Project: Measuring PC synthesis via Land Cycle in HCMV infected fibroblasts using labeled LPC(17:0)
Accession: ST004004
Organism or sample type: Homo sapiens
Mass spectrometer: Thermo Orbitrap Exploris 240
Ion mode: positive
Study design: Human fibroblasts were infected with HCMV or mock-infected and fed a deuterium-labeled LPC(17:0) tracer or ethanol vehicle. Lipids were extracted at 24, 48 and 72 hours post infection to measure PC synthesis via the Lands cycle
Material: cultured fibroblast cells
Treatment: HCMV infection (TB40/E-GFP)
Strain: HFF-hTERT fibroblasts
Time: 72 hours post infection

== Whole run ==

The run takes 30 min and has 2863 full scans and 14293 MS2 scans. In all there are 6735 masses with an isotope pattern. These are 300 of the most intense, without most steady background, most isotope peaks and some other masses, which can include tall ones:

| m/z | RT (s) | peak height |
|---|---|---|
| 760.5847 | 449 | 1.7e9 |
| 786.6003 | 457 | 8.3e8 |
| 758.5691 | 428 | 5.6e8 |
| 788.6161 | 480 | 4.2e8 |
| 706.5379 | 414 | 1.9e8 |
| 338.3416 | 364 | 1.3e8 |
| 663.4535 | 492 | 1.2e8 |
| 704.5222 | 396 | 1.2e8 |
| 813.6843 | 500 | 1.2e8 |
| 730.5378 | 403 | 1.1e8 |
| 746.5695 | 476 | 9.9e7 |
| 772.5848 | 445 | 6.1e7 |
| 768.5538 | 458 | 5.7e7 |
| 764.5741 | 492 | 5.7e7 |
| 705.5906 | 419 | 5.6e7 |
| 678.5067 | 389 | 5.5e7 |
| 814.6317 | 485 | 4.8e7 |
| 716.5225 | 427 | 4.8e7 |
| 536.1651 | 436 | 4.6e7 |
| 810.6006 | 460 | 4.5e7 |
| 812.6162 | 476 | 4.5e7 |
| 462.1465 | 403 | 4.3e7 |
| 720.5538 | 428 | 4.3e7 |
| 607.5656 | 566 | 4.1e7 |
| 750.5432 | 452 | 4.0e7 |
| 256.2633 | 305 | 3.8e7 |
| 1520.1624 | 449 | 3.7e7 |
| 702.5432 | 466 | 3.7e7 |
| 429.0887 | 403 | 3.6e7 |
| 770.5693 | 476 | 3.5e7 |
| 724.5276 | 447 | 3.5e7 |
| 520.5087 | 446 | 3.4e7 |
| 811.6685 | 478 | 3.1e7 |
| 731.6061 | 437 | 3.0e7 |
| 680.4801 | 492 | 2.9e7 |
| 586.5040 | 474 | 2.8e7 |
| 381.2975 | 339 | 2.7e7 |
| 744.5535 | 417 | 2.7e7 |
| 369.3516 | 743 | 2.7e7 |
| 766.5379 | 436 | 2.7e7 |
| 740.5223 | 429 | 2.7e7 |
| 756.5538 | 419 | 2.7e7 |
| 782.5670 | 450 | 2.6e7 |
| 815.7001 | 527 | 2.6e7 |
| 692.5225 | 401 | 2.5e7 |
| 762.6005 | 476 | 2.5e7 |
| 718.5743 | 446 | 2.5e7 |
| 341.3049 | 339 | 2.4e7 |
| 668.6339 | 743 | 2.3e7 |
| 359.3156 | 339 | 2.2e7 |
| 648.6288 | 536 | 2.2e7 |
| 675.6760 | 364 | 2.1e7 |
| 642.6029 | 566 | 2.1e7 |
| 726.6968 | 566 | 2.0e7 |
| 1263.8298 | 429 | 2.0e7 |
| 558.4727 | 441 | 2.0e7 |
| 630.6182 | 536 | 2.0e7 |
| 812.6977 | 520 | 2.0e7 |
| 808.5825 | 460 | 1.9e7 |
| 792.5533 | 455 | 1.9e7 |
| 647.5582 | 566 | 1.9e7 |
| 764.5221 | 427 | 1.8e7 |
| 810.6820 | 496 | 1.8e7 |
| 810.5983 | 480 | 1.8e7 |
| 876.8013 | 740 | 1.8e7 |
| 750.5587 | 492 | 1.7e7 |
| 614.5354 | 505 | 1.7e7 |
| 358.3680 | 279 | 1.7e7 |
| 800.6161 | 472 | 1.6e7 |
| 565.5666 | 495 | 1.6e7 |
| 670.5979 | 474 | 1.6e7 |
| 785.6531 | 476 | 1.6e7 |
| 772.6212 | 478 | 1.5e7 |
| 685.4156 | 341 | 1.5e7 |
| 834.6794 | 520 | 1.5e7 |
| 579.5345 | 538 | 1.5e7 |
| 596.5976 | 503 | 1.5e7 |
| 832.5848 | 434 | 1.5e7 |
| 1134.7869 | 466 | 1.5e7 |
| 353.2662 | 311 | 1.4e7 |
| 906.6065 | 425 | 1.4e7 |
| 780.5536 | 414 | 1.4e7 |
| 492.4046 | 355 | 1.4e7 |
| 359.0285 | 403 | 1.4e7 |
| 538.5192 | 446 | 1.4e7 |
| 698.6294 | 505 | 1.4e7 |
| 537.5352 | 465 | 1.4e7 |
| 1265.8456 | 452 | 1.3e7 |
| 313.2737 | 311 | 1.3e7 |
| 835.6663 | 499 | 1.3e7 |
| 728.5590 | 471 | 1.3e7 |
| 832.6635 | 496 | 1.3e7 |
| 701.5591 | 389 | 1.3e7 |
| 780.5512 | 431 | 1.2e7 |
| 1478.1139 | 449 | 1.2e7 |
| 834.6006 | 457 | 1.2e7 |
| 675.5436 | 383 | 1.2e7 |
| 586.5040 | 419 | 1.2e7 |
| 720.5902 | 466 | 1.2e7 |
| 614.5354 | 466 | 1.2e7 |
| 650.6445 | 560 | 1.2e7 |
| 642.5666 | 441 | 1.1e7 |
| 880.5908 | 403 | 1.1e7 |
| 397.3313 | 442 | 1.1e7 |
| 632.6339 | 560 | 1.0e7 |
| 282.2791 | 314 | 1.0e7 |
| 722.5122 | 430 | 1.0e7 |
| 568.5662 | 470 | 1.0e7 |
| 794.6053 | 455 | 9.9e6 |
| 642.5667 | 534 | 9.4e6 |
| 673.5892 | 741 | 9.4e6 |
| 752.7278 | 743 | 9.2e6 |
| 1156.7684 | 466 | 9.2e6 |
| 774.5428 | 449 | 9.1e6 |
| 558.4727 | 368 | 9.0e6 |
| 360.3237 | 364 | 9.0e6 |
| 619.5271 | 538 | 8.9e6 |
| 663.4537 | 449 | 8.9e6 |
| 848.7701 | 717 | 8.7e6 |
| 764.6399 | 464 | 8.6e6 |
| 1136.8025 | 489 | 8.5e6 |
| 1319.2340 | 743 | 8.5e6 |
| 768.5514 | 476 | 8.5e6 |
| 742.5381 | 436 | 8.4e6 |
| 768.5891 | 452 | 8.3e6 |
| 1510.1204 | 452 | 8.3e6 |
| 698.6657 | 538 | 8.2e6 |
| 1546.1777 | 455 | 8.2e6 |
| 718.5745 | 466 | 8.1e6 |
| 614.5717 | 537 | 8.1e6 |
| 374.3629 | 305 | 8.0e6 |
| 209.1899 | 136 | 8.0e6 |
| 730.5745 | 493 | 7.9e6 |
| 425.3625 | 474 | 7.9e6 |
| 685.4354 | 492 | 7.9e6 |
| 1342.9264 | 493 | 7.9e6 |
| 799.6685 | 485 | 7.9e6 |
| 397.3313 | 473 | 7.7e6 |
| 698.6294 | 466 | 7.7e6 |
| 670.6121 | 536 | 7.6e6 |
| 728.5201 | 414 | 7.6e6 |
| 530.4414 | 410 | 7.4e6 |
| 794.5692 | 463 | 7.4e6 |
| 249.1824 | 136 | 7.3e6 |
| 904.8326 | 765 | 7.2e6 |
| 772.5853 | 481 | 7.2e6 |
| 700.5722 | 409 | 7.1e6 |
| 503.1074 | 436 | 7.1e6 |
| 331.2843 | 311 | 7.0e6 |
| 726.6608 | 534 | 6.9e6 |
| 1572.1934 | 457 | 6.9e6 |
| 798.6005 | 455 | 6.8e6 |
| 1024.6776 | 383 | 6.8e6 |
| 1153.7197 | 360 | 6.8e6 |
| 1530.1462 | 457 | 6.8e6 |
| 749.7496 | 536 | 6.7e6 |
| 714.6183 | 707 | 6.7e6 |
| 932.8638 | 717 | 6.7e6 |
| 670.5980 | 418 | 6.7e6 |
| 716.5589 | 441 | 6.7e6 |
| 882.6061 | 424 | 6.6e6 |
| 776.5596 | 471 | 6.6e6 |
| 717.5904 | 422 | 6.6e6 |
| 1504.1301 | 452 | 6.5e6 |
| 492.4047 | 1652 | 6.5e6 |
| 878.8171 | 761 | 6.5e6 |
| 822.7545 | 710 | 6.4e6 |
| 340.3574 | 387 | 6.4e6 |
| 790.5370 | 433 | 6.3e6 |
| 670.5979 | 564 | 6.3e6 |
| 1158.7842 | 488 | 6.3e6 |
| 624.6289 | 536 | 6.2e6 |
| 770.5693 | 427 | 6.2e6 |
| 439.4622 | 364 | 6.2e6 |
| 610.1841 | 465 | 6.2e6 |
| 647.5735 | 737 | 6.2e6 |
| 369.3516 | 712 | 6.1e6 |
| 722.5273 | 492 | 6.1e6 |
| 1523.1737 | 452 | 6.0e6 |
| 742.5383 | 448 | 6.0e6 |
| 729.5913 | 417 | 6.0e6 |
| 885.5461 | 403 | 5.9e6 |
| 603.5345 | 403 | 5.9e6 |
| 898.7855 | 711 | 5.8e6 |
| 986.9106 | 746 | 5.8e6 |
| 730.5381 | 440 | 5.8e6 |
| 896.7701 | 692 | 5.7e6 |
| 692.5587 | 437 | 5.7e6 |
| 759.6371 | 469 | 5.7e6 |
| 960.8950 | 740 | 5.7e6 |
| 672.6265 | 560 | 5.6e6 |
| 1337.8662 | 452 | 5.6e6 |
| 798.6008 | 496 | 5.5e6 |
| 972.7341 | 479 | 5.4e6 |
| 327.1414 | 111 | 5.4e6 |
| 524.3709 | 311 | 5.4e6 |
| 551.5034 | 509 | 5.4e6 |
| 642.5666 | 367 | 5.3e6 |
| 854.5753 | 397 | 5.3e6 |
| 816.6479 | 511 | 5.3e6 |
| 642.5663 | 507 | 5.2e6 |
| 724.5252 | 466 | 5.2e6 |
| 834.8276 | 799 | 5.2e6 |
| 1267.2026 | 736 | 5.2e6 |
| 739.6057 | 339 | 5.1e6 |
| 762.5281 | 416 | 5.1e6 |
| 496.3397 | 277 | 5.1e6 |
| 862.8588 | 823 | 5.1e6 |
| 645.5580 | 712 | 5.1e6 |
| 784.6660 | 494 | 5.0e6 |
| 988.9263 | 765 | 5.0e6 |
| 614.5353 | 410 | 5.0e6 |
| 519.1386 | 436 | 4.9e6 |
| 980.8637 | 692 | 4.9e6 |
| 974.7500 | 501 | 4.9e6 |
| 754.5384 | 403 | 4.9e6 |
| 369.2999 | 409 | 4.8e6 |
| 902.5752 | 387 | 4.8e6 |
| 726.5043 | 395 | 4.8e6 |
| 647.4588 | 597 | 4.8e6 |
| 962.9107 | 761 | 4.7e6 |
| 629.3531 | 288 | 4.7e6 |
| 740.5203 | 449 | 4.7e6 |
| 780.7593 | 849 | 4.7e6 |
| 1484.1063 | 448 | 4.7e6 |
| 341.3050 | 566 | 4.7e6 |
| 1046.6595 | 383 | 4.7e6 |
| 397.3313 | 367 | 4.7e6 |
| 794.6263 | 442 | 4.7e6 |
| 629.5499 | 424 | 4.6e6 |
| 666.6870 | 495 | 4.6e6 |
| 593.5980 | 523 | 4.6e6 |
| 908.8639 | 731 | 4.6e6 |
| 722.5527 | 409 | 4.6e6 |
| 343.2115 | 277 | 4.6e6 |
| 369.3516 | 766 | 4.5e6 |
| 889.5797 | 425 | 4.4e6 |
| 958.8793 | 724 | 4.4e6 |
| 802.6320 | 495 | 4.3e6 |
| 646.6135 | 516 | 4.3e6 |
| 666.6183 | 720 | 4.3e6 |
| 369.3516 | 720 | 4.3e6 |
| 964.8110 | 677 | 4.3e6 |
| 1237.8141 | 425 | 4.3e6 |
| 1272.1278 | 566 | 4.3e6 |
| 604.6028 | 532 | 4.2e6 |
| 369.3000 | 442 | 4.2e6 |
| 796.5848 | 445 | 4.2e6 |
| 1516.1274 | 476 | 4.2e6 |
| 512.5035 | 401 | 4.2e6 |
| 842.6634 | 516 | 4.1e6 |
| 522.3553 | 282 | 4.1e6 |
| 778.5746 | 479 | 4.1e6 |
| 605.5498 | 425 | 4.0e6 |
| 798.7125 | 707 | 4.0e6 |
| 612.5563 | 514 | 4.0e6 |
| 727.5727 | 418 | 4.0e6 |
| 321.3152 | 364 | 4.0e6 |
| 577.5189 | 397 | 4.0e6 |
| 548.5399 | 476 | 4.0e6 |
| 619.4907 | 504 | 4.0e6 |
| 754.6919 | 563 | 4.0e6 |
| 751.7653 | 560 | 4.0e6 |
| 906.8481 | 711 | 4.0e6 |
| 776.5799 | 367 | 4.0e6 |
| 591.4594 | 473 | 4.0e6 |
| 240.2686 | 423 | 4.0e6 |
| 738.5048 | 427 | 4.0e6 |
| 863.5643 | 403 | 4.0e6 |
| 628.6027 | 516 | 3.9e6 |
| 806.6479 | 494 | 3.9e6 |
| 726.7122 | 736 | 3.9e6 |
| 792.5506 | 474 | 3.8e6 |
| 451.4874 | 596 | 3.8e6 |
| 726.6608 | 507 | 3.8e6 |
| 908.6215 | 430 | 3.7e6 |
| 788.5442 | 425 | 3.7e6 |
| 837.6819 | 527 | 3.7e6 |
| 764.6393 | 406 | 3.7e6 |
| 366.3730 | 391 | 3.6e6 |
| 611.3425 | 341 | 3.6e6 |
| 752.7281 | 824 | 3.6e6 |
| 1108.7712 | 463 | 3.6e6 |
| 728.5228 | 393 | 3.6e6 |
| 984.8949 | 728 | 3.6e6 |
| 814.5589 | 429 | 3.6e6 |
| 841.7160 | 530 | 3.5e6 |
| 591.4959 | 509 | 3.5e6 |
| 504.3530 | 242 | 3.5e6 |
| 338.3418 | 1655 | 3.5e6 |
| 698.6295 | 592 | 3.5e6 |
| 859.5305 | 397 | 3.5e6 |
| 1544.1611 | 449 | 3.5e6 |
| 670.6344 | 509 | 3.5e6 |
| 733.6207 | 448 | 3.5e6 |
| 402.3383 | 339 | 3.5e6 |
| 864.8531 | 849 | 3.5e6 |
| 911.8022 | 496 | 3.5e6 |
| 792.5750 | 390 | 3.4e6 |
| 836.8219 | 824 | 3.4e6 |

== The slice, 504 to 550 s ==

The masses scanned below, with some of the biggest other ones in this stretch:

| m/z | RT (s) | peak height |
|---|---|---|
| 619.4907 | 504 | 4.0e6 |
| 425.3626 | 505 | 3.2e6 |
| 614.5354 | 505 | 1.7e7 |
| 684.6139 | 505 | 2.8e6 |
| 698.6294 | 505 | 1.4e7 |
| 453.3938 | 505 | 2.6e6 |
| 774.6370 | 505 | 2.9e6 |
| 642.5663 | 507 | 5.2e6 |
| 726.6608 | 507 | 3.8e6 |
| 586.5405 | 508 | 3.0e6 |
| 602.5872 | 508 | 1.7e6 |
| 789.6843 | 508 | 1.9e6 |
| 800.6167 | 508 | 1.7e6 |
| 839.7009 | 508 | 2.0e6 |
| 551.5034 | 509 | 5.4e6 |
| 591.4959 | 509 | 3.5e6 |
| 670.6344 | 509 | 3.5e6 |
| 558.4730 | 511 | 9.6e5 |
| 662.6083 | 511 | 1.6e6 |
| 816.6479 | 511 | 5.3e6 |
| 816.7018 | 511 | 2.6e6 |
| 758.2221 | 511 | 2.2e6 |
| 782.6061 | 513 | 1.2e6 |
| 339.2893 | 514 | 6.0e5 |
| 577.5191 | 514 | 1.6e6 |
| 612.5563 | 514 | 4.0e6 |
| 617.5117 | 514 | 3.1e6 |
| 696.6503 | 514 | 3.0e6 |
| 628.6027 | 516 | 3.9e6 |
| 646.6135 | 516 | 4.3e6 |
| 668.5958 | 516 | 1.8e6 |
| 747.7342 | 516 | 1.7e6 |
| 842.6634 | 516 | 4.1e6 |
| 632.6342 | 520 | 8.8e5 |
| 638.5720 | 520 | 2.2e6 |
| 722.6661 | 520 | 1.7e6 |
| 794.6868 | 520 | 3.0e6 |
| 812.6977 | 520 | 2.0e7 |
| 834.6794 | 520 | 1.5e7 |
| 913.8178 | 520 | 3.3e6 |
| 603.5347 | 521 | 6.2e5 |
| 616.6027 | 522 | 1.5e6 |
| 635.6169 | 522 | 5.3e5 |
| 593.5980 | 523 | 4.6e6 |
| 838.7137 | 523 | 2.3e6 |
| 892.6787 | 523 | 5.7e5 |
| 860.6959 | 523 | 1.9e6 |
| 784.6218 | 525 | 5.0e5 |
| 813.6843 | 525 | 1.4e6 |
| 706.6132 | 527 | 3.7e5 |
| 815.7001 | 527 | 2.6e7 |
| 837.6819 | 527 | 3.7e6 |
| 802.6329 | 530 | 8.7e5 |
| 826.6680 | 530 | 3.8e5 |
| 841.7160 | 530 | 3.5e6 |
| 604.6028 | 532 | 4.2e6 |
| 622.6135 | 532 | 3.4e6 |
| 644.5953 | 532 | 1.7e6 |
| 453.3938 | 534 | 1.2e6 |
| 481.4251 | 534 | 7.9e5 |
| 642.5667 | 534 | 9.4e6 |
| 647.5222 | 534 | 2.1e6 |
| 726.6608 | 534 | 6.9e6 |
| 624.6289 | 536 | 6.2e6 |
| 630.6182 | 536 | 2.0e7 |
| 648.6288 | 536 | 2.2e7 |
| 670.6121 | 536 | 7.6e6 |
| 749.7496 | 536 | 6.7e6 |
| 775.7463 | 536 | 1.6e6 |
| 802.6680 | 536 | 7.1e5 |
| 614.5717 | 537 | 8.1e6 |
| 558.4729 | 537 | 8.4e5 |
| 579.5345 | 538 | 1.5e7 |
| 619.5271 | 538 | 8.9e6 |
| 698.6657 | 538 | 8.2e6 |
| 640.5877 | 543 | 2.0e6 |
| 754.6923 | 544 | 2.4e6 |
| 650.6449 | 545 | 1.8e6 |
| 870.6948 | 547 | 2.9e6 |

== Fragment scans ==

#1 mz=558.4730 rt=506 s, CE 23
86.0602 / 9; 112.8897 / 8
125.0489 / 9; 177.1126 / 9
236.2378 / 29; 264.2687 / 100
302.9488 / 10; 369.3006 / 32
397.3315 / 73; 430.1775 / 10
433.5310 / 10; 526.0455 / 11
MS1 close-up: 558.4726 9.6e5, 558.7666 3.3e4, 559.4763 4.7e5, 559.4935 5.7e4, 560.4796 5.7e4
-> Composition C32H64NO6+; not identified further. Confidence 1.00. Class: Glycerolipids.
Peak assignments:
236.2378 = C16H30N+
264.2687 = C18H34N+
369.3006 = C22H41O4+
397.3315 = C24H45O4+

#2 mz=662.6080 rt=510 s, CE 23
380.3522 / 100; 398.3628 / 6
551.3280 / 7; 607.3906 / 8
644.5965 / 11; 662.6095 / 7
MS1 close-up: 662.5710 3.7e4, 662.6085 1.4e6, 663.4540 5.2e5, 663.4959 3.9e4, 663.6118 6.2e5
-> Composition C42H80NO4+; not identified further. Confidence 1.00. Class: Fatty Acyls.
Peak assignments:
380.3522 = C24H46NO2+
398.3628 = C24H48NO3+
644.5965 = C42H78NO3+ (loss of H2O)
662.6095 = precursor

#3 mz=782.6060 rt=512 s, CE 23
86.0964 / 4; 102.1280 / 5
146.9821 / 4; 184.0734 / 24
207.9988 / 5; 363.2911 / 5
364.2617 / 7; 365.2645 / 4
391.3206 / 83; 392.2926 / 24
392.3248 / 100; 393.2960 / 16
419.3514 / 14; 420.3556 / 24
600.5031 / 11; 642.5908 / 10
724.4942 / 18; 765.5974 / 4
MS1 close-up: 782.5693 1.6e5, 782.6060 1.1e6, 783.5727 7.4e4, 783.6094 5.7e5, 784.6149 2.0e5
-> Best ion formula, uncertain: C45H85NO7P+.

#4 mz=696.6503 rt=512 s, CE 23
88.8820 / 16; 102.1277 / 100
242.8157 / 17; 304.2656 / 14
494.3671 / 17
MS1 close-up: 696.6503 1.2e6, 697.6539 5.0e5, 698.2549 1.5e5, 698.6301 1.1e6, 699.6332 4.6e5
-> Composition C43H86NO5+; not identified further. Confidence 0.91.
Peak assignments:
102.1277 = C6H16N+

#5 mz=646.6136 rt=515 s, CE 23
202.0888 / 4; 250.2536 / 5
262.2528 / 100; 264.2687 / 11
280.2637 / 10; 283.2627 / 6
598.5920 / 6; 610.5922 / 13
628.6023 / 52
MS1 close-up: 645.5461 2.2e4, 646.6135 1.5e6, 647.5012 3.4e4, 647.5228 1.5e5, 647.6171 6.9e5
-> Likely formula C42H79NO3 ([M+H]+, ion C42H80NO3+). Confidence 0.96. Class: Sphingolipids.
Peak assignments:
250.2536 = C17H32N+
262.2528 = C18H32N+
264.2687 = C18H34N+
280.2637 = C18H34NO+
283.2627 = C18H35O2+
598.5920 = C41H76NO+ (loss of CH4O2)
610.5922 = C42H76NO+ (loss of 2 H2O)
628.6023 = C42H78NO2+ (loss of H2O)

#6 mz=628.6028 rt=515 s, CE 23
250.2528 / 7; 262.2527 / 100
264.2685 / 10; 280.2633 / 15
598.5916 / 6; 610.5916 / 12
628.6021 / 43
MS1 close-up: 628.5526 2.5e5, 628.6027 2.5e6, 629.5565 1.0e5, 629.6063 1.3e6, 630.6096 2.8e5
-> Comes out with scan 5, and together they fit one molecule, C42H79NO3, as [M+H]+ there and [M+H-H2O]+ here. That would make the ion C42H78NO2+.
Peak assignments:
250.2528 = C17H32N+
262.2527 = C18H32N+
264.2685 = C18H34N+
280.2633 = C18H34NO+
598.5916 = C41H76NO+ (loss of CH2O)
610.5916 = C42H76NO+ (loss of H2O)
628.6021 = precursor

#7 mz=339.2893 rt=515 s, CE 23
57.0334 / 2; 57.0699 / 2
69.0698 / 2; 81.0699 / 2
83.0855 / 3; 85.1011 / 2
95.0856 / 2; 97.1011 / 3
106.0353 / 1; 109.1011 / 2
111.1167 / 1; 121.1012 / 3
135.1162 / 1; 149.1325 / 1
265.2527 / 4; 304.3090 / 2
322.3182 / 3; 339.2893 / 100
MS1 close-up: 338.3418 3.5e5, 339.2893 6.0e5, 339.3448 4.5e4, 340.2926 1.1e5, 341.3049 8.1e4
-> Composition C21H39O3+; not identified further. Confidence 1.00. Class: Glycerolipids. Possibly formed in the source.
Peak assignments:
57.0334 = C3H5O+
57.0699 = C4H9+
69.0698 = C5H9+
81.0699 = C6H9+
83.0855 = C6H11+
85.1011 = C6H13+
95.0856 = C7H11+
97.1011 = C7H13+
109.1011 = C8H13+
111.1167 = C8H15+
121.1012 = C9H13+
135.1162 = C10H15+
149.1325 = C11H17+
265.2527 = C18H33O+ (loss of C3H6O2)
339.2893 = precursor

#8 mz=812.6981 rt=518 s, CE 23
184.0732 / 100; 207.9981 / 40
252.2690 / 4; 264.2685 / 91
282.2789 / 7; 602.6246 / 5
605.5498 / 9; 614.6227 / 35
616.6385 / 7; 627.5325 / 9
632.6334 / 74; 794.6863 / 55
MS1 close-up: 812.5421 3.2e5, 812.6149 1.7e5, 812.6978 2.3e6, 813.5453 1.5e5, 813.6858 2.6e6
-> The fragments point to hexosylceramide: HexCer 18:1;O2/24:0, C48H93NO8, [M+H]+.
Peak assignments:
252.2690 = C17H34N+
264.2685 = C18H34N+
282.2789 = C18H36NO+
602.6246 = C41H80NO+
605.5498 = C39H73O4+
614.6227 = C42H80NO+
616.6385 = C42H82NO+
632.6334 = C42H82NO2+
794.6863 = C48H92NO7+ (loss of H2O)

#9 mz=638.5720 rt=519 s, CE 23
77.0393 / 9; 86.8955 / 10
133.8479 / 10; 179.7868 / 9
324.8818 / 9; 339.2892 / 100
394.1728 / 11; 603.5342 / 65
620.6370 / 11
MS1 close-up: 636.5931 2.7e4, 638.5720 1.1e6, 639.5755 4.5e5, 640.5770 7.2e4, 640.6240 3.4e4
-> [M+NH4]+ of DG 18:1_18:1, C39H72O5 (rule-based lipid annotation).
Peak assignments:
77.0393 = C6H5+
339.2892 = C21H39O3+
603.5342 = C39H71O4+ (loss of H2O + NH3)

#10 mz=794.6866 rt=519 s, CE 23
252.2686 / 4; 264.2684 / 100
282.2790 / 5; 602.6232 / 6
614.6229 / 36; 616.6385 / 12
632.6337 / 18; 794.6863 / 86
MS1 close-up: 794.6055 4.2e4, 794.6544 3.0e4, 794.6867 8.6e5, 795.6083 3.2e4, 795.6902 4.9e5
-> Comes out with scan 8, and the two masses fit one molecule, C48H93NO8, as [M+H]+ there and [M+H-H2O]+ here. The ion is then C48H92NO7+.
Peak assignments:
252.2686 = C17H34N+
264.2684 = C18H34N+
282.2790 = C18H36NO+
602.6232 = C41H80NO+
614.6229 = C42H80NO+
616.6385 = C42H82NO+
632.6337 = C42H82NO2+
794.6863 = precursor

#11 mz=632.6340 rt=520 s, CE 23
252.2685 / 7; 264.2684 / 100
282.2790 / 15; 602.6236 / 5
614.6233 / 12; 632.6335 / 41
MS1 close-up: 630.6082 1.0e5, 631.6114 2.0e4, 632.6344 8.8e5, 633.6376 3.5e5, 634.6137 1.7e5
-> Comes out with scan 8, which has this ion among its fragments, so it may be a piece formed before the scan. Without that clue: Composition C42H82NO2+; not identified further. Confidence 1.00. Class: Sphingolipids.
Peak assignments:
252.2685 = C17H34N+
264.2684 = C18H34N+
282.2790 = C18H36NO+
602.6236 = C41H80NO+ (loss of CH2O)
614.6233 = C42H80NO+ (loss of H2O)
632.6335 = precursor

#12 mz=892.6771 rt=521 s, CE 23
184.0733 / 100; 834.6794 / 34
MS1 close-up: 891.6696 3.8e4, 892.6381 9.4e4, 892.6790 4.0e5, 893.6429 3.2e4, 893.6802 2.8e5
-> phosphatidylcholine; PC 44:5; C52H94NO8P; [M+H]+.
Peak assignments:
184.0733 = C5H15NO4P+

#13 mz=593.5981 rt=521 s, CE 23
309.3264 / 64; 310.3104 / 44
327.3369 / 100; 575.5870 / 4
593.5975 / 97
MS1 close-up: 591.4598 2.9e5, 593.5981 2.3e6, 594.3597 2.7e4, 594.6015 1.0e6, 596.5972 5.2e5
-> Composition C38H77N2O2+; not identified further. Confidence 1.00. Class: Fatty Acyls.
Peak assignments:
309.3264 = C20H41N2+
310.3104 = C20H40NO+
327.3369 = C20H43N2O+
575.5870 = C38H75N2O+ (loss of H2O)
593.5975 = precursor

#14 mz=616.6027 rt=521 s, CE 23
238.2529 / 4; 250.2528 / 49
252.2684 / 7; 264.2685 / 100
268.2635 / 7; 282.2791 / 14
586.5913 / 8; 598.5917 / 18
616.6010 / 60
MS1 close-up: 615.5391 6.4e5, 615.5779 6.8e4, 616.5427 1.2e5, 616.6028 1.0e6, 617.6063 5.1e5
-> Cer 41:2;O2, C41H79NO3, [M+H-H2O]+; ceramide by its class-specific fragments.
Peak assignments:
238.2529 = C16H32N+
250.2528 = C17H32N+
252.2684 = C17H34N+
264.2685 = C18H34N+
268.2635 = C17H34NO+
282.2791 = C18H36NO+
586.5913 = C40H76NO+ (loss of CH2O)
598.5917 = C41H76NO+ (loss of H2O)
616.6010 = precursor

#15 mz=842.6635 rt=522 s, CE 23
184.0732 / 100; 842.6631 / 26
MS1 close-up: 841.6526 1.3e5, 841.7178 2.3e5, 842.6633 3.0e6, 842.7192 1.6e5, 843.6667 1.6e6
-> Lipid PC 40:2 (C48H92NO8P, [M+H]+); chains and positions are not fixed. Confidence 0.91.
Peak assignments:
184.0732 = C5H15NO4P+
842.6631 = precursor

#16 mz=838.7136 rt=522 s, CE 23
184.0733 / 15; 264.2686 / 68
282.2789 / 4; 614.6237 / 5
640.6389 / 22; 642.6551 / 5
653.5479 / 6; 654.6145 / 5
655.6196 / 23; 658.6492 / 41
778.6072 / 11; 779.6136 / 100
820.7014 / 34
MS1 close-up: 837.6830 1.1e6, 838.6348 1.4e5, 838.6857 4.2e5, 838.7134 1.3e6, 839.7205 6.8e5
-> The fragments point to hexosylceramide: HexCer 18:1;O2/26:1, C50H95NO8, [M+H]+.
Peak assignments:
264.2686 = C18H34N+
282.2789 = C18H36NO+
614.6237 = C42H80NO+
640.6389 = C44H82NO+
642.6551 = C44H84NO+
658.6492 = C44H84NO2+
820.7014 = C50H94NO7+ (loss of H2O)

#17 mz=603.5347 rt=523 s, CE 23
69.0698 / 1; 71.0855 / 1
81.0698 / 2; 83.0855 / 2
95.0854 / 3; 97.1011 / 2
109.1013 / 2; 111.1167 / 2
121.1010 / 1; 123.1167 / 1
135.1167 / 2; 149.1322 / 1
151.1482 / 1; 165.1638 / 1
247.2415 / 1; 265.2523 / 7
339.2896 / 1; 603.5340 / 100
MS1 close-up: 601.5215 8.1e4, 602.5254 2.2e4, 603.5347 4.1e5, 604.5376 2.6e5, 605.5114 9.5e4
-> Appears at about the same time as scan 9, which has this ion among its fragments, so it may be a piece broken off in the ion source. Going by this scan only: Likely formula C39H72O5 ([M+H-H2O]+, ion C39H71O4+). Confidence 0.99. Class: Glycerolipids.
Peak assignments:
69.0698 = C5H9+
71.0855 = C5H11+
81.0698 = C6H9+
83.0855 = C6H11+
95.0854 = C7H11+
97.1011 = C7H13+
109.1013 = C8H13+
111.1167 = C8H15+
121.1010 = C9H13+
123.1167 = C9H15+
135.1167 = C10H15+
149.1322 = C11H17+
151.1482 = C11H19+
165.1638 = C12H21+
247.2415 = C18H31+
265.2523 = C18H33O+
339.2896 = C21H39O3+
603.5340 = precursor

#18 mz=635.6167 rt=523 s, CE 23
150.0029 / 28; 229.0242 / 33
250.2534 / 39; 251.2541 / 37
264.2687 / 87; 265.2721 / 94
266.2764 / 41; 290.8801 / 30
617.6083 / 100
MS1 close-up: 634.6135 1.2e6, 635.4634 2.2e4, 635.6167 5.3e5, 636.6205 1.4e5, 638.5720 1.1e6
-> Composition C41H80NO3+; not identified further. The selected precursor is its M+1 isotope peak.

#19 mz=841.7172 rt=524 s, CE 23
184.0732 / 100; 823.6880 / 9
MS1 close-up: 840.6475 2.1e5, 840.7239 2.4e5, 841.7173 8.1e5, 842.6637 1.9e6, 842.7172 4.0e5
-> Lipid: SM 44:2;O2 (C49H97N2O6P, [M+H]+).
Peak assignments:
184.0732 = C5H15NO4P+

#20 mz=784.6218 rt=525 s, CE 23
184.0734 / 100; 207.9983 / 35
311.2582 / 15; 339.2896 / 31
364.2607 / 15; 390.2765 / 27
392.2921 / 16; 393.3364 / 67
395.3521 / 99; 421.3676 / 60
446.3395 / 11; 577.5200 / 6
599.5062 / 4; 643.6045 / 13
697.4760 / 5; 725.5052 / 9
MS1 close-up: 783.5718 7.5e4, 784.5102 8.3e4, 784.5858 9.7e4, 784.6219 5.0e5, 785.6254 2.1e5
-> Composition C45H87NO7P+; not identified further. Confidence 1.00. Class: Glycerophospholipids.
Peak assignments:
184.0734 = C5H15NO4P+
311.2582 = C19H35O3+
339.2896 = C21H39O3+
364.2607 = C18H39NO4P+
390.2765 = C20H41NO4P+
392.2921 = C20H43NO4P+
393.3364 = C25H45O3+
395.3521 = C25H47O3+
421.3676 = C27H49O3+
446.3395 = C24H49NO4P+
577.5200 = C37H69O4+

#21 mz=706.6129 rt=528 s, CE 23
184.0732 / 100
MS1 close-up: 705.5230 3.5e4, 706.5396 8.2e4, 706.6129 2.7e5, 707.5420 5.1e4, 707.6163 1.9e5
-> Tentative formulas, best first: C40H85NO6P+ 0.09.

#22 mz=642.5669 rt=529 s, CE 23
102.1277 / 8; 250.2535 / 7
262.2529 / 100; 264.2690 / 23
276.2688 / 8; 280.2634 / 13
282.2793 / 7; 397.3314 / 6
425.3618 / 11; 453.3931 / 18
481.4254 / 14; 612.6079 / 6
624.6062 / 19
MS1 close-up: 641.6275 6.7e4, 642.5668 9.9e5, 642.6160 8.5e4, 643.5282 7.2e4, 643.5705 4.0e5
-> Composition C38H76NO6+; not identified further. Confidence 0.95. Class: Glycerolipids.
Peak assignments:
250.2535 = C17H32N+
262.2529 = C18H32N+
264.2690 = C18H34N+
276.2688 = C19H34N+
280.2634 = C18H34NO+
282.2793 = C18H36NO+
397.3314 = C24H45O4+
425.3618 = C26H49O4+
453.3931 = C28H53O4+
481.4254 = C30H57O4+

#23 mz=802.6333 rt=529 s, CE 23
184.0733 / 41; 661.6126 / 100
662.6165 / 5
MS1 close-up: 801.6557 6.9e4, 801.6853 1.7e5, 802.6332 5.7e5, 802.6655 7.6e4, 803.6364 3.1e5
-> Composition C45H89NO8P+; not identified further. Confidence 1.00. Class: Glycerophospholipids.
Peak assignments:
184.0733 = C5H15NO4P+
661.6126 = C43H81O4+

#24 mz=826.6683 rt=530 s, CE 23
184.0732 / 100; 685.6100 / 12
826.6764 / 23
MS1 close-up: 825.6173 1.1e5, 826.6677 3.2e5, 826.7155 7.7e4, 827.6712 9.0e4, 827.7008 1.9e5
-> Level 3: PC O-40:3 | C48H92NO7P | [M+H]+.
Peak assignments:
184.0732 = C5H15NO4P+
826.6764 = precursor

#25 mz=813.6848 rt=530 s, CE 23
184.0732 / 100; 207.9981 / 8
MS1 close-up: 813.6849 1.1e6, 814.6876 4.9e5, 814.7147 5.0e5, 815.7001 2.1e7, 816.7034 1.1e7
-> Fragments are those of a sphingomyelin. Mass fits SM 42:2;O2, C47H93N2O6P, as [M+H]+.
Peak assignments:
184.0732 = C5H15NO4P+

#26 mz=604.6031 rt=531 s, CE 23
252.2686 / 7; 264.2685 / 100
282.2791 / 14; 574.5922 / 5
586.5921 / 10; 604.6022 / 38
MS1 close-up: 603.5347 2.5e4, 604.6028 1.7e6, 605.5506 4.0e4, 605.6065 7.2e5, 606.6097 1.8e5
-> Composition C40H78NO2+; not identified further. Confidence 1.00. Class: Sphingolipids.
Peak assignments:
252.2686 = C17H34N+
264.2685 = C18H34N+
282.2791 = C18H36NO+
574.5922 = C39H76NO+ (loss of CH2O)
586.5921 = C40H76NO+ (loss of H2O)
604.6022 = precursor

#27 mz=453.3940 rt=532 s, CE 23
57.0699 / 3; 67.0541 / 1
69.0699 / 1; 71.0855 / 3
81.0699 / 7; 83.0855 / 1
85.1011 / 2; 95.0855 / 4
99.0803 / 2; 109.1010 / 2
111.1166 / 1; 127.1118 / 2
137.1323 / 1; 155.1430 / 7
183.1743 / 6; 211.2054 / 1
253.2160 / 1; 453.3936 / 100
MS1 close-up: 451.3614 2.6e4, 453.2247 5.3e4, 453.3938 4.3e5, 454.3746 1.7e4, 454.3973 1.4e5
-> Elutes with scan 22, which has this ion among its fragments, so it may be a piece broken off in the ion source. Without that clue: Composition C28H53O4+; not identified further. Possibly formed in the source. Confidence 0.94.
Peak assignments:
57.0699 = C4H9+
67.0541 = C5H7+
69.0699 = C5H9+
71.0855 = C5H11+
81.0699 = C6H9+
83.0855 = C6H11+
85.1011 = C6H13+
95.0855 = C7H11+
99.0803 = C6H11O+
109.1010 = C8H13+
111.1166 = C8H15+
127.1118 = C8H15O+
137.1323 = C10H17+
155.1430 = C10H19O+
183.1743 = C12H23O+
211.2054 = C14H27O+
253.2160 = C16H29O2+
453.3936 = precursor

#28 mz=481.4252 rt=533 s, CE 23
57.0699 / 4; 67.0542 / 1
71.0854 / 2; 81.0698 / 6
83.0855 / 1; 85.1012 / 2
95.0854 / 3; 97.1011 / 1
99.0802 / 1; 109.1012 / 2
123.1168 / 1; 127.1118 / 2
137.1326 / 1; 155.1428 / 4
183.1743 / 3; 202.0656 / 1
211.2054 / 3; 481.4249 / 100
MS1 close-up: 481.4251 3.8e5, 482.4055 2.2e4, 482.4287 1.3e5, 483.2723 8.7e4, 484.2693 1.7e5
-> Comes out with scan 22, which has this ion among its fragments, so it may be a piece formed before the scan. From this scan alone: Best ion formula, uncertain: C30H57O4+.
Peak assignments:
57.0699 = C4H9+
67.0542 = C5H7+
71.0854 = C5H11+
81.0698 = C6H9+
83.0855 = C6H11+
85.1012 = C6H13+
95.0854 = C7H11+
97.1011 = C7H13+
99.0802 = C6H11O+
109.1012 = C8H13+
123.1168 = C9H15+
127.1118 = C8H15O+
137.1326 = C10H17+
155.1428 = C10H19O+
183.1743 = C12H23O+
211.2054 = C14H27O+
481.4249 = precursor

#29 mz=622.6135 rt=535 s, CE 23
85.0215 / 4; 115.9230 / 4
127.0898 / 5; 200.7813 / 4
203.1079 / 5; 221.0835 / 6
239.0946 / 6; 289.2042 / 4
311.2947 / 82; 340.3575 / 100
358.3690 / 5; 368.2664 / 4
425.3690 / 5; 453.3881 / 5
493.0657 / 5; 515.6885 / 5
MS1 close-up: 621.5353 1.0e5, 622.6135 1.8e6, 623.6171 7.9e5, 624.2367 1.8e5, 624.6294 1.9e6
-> Composition C40H80NO3+; not identified further. Confidence 0.92.
Peak assignments:
311.2947 = C20H39O2+
340.3575 = C22H46NO+

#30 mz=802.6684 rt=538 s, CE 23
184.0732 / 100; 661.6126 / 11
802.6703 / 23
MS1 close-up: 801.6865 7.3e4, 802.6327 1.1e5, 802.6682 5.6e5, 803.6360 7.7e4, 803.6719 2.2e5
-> Likely formula C46H92NO7P ([M+H]+, ion C46H93NO7P+). Confidence 0.99. Class: Glycerophospholipids.
Peak assignments:
184.0732 = C5H15NO4P+
661.6126 = C43H81O4+
802.6703 = precursor

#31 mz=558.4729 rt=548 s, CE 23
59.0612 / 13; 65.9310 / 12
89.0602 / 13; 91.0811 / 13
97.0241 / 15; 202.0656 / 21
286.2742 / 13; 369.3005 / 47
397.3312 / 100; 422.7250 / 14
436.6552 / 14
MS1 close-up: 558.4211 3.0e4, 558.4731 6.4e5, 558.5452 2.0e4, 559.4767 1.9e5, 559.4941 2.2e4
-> Best ion formula, uncertain: C32H64NO6+.
Peak assignments:
286.2742 = C17H36NO2+
369.3005 = C22H41O4+
397.3312 = C24H45O4+

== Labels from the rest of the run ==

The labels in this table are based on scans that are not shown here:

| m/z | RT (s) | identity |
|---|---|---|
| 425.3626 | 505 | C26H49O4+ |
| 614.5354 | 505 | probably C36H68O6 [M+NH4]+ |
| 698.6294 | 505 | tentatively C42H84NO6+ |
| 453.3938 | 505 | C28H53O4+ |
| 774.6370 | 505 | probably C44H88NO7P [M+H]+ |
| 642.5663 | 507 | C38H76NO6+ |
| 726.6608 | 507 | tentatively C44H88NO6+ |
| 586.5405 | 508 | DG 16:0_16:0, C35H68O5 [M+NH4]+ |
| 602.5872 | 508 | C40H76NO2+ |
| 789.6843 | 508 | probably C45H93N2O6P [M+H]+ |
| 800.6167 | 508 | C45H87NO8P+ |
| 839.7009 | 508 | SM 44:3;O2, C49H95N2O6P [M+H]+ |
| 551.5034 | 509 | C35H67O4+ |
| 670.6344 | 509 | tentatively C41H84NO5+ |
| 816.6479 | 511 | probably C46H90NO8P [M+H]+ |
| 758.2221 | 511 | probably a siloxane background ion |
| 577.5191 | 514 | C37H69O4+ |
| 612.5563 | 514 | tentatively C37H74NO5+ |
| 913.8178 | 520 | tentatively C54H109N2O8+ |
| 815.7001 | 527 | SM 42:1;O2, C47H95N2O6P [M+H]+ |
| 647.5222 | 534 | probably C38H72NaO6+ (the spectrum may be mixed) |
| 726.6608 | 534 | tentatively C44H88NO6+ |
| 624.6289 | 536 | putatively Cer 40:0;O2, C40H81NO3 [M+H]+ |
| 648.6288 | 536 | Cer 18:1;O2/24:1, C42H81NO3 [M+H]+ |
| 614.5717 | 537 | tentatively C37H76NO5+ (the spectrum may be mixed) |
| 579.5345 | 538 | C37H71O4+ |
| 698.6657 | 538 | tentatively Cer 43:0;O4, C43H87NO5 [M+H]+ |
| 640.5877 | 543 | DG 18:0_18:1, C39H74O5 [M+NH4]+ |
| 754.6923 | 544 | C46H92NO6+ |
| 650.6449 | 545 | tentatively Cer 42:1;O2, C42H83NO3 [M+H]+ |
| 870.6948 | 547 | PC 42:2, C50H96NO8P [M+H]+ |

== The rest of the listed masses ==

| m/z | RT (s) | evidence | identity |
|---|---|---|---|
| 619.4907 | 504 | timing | probably [M+Na]+ of the molecule that gives 614.5354 (C36H68O6) |
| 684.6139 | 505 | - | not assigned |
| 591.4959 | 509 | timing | probably [M+Na]+ of the molecule that gives 586.5405 (DG 16:0_16:0) |
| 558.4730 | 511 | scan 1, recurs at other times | C32H64NO6+ (perhaps background, or a peak's tail) |
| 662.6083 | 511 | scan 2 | C42H80NO4+ |
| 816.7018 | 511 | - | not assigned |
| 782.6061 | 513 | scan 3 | tentatively C45H85NO7P+ |
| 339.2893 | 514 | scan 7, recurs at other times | C21H39O3+ (perhaps background, or a peak's tail) |
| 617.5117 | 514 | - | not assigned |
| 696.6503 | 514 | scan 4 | C43H86NO5+ |
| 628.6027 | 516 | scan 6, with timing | probably [M+H-H2O]+ of the molecule that gives 646.6135 (C42H79NO3) |
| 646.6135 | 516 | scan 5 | probably C42H79NO3 [M+H]+ |
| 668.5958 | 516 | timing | probably [M+Na]+ of the molecule that gives 646.6135 (C42H79NO3) |
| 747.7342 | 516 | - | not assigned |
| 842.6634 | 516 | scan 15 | PC 40:2, C48H92NO8P [M+H]+ |
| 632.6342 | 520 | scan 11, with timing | C42H82NO2+, probably an in-source fragment of the molecule that gives 812.6977 (HexCer 18:1;O2/24:0) |
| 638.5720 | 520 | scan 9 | DG 18:1_18:1, C39H72O5 [M+NH4]+ |
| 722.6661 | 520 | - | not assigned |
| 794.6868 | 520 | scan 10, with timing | probably [M+H-H2O]+ of the molecule that gives 812.6977 (HexCer 18:1;O2/24:0) |
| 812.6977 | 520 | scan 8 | HexCer 18:1;O2/24:0, C48H93NO8 [M+H]+ |
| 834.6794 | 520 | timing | probably [M+Na]+ of the molecule that gives 812.6977 (HexCer 18:1;O2/24:0) |
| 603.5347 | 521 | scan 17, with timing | C39H71O4+, probably an in-source fragment of the molecule that gives 638.5720 (DG 18:1_18:1) |
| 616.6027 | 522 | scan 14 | Cer 41:2;O2, C41H79NO3 [M+H-H2O]+ |
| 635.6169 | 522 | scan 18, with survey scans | probably an isotope peak of 634.6135 |
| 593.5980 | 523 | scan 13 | C38H77N2O2+ |
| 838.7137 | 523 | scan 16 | HexCer 18:1;O2/26:1, C50H95NO8 [M+H]+ |
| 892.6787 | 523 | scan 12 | PC 44:5, C52H94NO8P [M+H]+ |
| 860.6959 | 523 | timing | probably [M+Na]+ of the molecule that gives 838.7137 (HexCer 18:1;O2/26:1) |
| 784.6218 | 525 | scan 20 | C45H87NO7P+ |
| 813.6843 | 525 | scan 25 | SM 42:2;O2, C47H93N2O6P [M+H]+ |
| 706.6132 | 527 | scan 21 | not assigned |
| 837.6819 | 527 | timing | probably [M+Na]+ of the molecule that gives 815.7001 (SM 42:1;O2) |
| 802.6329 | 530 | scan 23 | C45H89NO8P+ |
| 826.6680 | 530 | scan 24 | PC O-40:3, C48H92NO7P [M+H]+ |
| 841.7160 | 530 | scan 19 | SM 44:2;O2, C49H97N2O6P [M+H]+ |
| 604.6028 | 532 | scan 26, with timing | probably [M+H-H2O]+ of the molecule that gives 622.6135 (C40H79NO3) |
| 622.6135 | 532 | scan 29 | C40H80NO3+, which with 644.5953 and 604.6028 fits [M+H]+ of C40H79NO3 |
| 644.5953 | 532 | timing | probably [M+Na]+ of the molecule that gives 622.6135 (C40H79NO3) |
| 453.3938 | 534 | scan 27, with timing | C28H53O4+, probably an in-source fragment of the molecule that gives 642.5667 (C38H76NO6+) |
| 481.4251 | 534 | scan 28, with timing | C30H57O4+, probably an in-source fragment of the molecule that gives 642.5667 (C38H76NO6+) |
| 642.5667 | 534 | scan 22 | C38H76NO6+ |
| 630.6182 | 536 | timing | probably [M+H-H2O]+ of the molecule that gives 648.6288 (Cer 18:1;O2/24:1) |
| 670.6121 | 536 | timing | probably [M+Na]+ of the molecule that gives 648.6288 (Cer 18:1;O2/24:1) |
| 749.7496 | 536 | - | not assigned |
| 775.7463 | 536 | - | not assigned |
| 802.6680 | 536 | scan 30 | probably C46H92NO7P [M+H]+ |
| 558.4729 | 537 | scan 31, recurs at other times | tentatively C32H64NO6+ (perhaps background, or a peak's tail) |
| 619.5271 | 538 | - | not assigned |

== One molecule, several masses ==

- At 505 s, 2 masses probably come from one molecule, C36H68O6: 614.5354 [M+NH4]+ and 619.4907 [M+Na]+.
- At 508 s, 2 masses probably come from one molecule, DG 16:0_16:0 (C35H68O5): 586.5405 [M+NH4]+ and 591.4959 [M+Na]+.
- At 516 s, 3 masses probably come from one molecule, C42H79NO3: 646.6135 [M+H]+, 668.5958 [M+Na]+ and 628.6027 [M+H-H2O]+.
- At 520 s, 4 masses probably come from one molecule, HexCer 18:1;O2/24:0 (C48H93NO8): 812.6977 [M+H]+, 834.6794 [M+Na]+, 794.6868 [M+H-H2O]+ and 632.6342 fragment.
- At 520 s, 2 masses probably come from one molecule, DG 18:1_18:1 (C39H72O5): 638.5720 [M+NH4]+ and 603.5347 fragment.
- At 523 s, 2 masses probably come from one molecule, HexCer 18:1;O2/26:1 (C50H95NO8): 838.7137 [M+H]+ and 860.6959 [M+Na]+.
- At 527 s, 2 masses probably come from one molecule, SM 42:1;O2 (C47H95N2O6P): 815.7001 [M+H]+ and 837.6819 [M+Na]+.
- At 532 s, 3 masses probably come from one molecule, C40H79NO3: 622.6135 [M+H]+, 644.5953 [M+Na]+ and 604.6028 [M+H-H2O]+.
- At 536 s, 3 masses probably come from one molecule, Cer 18:1;O2/24:1 (C42H81NO3): 648.6288 [M+H]+, 670.6121 [M+Na]+ and 630.6182 [M+H-H2O]+.